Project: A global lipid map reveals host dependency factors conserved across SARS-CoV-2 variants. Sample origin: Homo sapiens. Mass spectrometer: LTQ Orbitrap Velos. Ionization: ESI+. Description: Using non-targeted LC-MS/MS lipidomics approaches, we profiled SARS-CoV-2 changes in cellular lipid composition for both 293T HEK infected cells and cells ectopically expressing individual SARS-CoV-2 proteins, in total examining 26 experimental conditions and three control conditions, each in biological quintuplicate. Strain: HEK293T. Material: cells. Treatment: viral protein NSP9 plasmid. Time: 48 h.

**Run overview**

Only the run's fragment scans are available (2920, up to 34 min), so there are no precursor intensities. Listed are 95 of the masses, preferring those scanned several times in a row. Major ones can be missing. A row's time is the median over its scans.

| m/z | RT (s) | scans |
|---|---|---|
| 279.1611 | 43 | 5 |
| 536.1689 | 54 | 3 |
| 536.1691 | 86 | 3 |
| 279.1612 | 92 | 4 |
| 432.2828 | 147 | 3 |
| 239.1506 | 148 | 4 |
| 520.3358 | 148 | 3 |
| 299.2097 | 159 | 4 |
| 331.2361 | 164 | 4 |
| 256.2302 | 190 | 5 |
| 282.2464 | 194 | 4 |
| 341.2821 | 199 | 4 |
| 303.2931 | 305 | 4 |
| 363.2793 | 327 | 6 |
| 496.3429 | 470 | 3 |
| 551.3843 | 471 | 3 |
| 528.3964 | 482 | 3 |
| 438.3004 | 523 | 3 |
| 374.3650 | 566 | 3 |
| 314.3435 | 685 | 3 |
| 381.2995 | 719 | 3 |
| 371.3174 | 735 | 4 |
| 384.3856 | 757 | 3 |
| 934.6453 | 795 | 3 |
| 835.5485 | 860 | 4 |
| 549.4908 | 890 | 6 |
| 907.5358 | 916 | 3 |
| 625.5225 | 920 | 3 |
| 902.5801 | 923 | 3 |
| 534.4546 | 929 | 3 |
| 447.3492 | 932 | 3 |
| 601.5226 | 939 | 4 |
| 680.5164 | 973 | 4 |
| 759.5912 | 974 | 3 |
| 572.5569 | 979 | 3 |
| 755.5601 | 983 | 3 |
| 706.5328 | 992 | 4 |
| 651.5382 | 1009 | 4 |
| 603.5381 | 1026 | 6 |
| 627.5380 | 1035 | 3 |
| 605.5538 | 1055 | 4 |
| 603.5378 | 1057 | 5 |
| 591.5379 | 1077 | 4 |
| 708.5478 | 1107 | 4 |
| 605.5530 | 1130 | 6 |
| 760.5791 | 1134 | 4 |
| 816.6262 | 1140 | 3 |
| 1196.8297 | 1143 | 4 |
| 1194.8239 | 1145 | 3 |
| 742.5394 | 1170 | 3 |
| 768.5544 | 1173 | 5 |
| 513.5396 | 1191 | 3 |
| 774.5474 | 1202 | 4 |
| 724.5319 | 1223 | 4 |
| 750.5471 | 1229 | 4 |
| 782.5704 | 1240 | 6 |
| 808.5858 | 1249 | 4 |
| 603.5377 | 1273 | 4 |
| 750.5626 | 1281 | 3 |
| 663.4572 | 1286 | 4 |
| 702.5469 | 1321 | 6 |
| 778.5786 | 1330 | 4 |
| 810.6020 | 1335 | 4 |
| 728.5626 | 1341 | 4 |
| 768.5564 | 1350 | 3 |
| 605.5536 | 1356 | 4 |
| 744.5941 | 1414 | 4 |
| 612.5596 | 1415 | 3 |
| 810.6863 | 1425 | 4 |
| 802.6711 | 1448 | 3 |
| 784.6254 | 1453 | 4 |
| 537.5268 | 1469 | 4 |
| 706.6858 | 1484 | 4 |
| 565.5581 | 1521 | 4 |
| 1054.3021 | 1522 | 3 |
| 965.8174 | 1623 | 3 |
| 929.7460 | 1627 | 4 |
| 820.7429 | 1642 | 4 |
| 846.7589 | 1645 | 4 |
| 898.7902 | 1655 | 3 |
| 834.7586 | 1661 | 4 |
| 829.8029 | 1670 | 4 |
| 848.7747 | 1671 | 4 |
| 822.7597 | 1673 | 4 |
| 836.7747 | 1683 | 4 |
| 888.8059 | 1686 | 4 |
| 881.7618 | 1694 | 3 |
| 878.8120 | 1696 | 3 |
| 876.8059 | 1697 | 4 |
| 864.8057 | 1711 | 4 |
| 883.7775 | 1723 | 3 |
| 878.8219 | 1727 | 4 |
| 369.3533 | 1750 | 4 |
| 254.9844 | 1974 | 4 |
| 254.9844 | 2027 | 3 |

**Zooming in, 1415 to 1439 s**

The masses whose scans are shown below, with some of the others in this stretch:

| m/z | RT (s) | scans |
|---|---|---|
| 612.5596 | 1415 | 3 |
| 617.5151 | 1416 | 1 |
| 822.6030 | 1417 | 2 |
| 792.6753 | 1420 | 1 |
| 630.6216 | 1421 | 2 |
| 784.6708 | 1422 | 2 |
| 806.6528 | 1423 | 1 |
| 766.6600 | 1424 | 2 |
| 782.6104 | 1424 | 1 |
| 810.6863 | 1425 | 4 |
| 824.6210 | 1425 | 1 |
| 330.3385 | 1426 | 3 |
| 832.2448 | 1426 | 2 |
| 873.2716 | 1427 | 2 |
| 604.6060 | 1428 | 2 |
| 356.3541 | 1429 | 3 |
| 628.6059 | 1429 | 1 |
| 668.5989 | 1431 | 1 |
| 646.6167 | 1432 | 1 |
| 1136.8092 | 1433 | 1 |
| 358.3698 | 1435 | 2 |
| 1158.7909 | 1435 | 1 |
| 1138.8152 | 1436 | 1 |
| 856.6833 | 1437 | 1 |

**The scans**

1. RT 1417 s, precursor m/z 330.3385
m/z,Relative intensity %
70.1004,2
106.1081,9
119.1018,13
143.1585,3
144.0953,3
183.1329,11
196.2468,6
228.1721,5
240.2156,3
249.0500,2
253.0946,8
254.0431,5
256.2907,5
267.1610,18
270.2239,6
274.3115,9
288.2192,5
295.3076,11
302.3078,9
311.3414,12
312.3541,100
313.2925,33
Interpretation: Best ion formula, uncertain: C20H44NO2+. Some main peaks are unassigned, so the spectrum may be mixed.

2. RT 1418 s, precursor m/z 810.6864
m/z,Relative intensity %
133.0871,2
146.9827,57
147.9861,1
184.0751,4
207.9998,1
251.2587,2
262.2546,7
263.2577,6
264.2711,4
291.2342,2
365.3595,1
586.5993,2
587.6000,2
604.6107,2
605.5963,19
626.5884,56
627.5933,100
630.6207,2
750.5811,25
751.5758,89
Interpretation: Best ion formula, uncertain: C48H92NO8+.

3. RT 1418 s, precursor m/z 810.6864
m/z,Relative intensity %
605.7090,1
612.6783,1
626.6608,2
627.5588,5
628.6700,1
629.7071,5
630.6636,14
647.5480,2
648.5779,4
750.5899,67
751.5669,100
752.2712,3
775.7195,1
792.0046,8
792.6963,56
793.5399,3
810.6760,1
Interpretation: Best ion formula, uncertain: C48H92NO8+. A better scan would help confirm this. Some main peaks are unassigned, so the spectrum may be mixed.

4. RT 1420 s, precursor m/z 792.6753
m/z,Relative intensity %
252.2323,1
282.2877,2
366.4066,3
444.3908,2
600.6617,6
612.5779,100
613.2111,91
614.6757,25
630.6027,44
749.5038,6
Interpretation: Best ion formula, uncertain: C48H90NO7+. A better scan would help confirm this.

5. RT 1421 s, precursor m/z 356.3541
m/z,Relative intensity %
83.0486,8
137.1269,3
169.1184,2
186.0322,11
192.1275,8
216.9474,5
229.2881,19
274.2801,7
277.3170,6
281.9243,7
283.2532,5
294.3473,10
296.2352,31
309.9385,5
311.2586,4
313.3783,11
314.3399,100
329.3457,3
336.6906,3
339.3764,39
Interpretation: Ion formula C22H46NO2+; adduct and structure open.

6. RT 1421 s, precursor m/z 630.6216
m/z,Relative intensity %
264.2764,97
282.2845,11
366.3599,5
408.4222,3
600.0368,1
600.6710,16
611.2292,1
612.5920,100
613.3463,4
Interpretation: Ion formula C42H80NO2+; adduct and structure open. A better scan would help confirm this. Some main peaks are unassigned, so the spectrum may be mixed.

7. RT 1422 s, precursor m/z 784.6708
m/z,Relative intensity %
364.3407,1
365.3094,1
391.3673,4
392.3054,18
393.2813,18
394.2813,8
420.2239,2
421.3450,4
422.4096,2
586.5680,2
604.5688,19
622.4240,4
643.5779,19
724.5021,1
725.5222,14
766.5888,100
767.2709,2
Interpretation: Best ion formula, uncertain: C46H90NO8+. A better scan would help confirm this. Some main peaks are unassigned, so the spectrum may be mixed.

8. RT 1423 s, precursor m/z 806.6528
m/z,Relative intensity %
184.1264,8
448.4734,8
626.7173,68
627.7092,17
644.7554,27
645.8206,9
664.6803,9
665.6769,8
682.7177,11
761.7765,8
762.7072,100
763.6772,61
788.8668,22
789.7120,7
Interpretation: Ion formula C46H89NNaO8+; adduct and structure open. This ion alone may not settle the call.

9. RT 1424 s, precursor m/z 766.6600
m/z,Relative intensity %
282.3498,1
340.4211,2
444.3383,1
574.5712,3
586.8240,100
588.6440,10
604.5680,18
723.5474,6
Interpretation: Ion formula C46H88NO7+; adduct and structure open. A better scan would help confirm this. Some main peaks are unassigned, so the spectrum may be mixed.

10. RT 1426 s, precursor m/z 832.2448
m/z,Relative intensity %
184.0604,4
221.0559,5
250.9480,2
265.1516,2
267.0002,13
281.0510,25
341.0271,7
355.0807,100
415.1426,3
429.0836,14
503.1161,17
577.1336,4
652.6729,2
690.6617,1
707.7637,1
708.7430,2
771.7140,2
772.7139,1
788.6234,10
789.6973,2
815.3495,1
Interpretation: Reads as siloxane background ion. A better scan would help confirm this. Confidence 0.93.

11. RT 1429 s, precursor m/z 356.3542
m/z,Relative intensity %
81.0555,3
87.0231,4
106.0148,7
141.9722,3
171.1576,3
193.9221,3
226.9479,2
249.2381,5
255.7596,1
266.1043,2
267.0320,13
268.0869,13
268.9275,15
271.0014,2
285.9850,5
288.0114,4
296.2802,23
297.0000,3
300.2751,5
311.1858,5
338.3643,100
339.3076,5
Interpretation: Ion formula C22H46NO2+; adduct and structure open. Some main peaks are unassigned, so the spectrum may be mixed.

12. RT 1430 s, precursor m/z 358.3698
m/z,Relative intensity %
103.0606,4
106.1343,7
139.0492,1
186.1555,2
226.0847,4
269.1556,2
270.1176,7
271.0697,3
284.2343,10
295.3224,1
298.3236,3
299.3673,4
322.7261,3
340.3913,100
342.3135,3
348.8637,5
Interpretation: Best ion formula, uncertain: C22H48NO2+.

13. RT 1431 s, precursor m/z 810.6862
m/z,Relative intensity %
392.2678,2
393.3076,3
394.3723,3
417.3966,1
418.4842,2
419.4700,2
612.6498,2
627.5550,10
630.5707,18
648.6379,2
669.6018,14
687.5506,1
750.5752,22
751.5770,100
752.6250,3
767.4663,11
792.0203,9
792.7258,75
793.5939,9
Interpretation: Best ion formula, uncertain: C48H92NO8+. Some main peaks are unassigned, so the spectrum may be mixed.

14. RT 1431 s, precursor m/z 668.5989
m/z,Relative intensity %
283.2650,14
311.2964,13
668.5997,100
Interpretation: Likely the lipid Cer 42:3;O2 (C42H79NO3, [M+Na]+). This ion alone may not settle the call. Confidence 0.83.
Peaks:
668.5997 = precursor
311.2964 = C20H39O2+
283.2650 = C18H35O2+

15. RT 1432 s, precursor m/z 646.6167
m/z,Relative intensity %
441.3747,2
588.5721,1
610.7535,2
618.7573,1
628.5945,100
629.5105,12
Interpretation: Elutes with scan 14, and together they fit one molecule, C42H79NO3, as [M+Na]+ there and [M+H]+ here. The ion is then C42H80NO3+.

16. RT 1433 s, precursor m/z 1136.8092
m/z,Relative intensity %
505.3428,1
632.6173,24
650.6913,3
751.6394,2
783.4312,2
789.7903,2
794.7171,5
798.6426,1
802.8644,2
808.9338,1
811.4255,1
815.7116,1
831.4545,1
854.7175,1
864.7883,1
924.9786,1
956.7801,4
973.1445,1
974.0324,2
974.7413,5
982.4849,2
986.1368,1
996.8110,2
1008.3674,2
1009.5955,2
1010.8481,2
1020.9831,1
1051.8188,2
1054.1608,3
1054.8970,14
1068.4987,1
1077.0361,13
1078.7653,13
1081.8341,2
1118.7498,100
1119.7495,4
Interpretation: Best ion formula, uncertain: C60H114NO18+. A better scan would help confirm this. Some main peaks are unassigned, so the spectrum may be mixed.

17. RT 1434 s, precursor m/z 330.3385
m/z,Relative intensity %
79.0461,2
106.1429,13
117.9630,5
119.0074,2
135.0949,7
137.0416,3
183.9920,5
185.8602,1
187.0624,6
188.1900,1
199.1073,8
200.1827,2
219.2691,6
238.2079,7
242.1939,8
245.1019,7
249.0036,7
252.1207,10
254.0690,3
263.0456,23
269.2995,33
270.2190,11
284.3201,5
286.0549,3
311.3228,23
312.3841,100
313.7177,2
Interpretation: Best ion formula, uncertain: C20H44NO2+. Some main peaks are unassigned, so the spectrum may be mixed.

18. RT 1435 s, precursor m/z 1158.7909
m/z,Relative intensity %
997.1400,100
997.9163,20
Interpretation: Best ion formula, uncertain: C60H113NNaO18+. This ion alone may not settle the call. Some main peaks are unassigned, so the spectrum may be mixed.

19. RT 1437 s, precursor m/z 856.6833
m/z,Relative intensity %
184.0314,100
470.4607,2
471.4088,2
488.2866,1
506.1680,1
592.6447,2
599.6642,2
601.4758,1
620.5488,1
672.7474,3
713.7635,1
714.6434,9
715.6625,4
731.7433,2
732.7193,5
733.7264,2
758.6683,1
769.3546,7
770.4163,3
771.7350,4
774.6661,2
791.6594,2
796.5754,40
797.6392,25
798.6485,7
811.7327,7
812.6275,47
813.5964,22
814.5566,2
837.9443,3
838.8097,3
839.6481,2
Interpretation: Best ion formula, uncertain: C49H95NO8P+.

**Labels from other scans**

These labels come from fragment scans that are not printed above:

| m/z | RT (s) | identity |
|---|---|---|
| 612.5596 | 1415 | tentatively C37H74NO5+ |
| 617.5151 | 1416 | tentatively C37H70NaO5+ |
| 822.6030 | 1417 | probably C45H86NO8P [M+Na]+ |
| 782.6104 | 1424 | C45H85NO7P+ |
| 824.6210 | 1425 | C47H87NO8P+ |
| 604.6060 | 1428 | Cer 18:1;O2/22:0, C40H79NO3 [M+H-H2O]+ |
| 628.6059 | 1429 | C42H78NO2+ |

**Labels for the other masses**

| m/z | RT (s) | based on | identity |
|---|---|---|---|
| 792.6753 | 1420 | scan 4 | tentatively C48H90NO7+ |
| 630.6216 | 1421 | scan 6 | probably C42H80NO2+ (the spectrum may be mixed) |
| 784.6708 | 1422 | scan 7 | tentatively C46H90NO8+ (the spectrum may be mixed) |
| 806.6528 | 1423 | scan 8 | probably C46H89NNaO8+ |
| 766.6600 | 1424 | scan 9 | probably C46H88NO7+ (the spectrum may be mixed) |
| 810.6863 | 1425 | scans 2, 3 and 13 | tentatively C48H92NO8+ |
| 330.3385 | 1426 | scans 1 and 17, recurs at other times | tentatively C20H44NO2+ (the spectrum may be mixed) (perhaps background, or a peak's tail) |
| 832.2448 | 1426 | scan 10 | probably a siloxane background ion |
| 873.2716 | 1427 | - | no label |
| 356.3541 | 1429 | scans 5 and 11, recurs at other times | probably C22H46NO2+ (perhaps background, or a peak's tail) |
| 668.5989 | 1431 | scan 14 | likely Cer 42:3;O2, C42H79NO3 [M+Na]+ |
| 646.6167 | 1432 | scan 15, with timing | probably [M+H]+ of the molecule that gives 668.5989 (likely Cer 42:3;O2) |
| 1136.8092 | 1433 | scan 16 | tentatively C60H114NO18+ (the spectrum may be mixed) |
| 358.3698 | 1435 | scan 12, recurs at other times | tentatively C22H48NO2+ (perhaps background, or a peak's tail) |
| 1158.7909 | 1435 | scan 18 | tentatively C60H113NNaO18+ (the spectrum may be mixed) |
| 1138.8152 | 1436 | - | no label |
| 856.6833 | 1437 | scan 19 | tentatively C49H95NO8P+ |

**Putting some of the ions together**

- At 1431 s, 2 masses probably come from one molecule, likely Cer 42:3;O2 (C42H79NO3): 668.5989 [M+Na]+ and 646.6167 [M+H]+.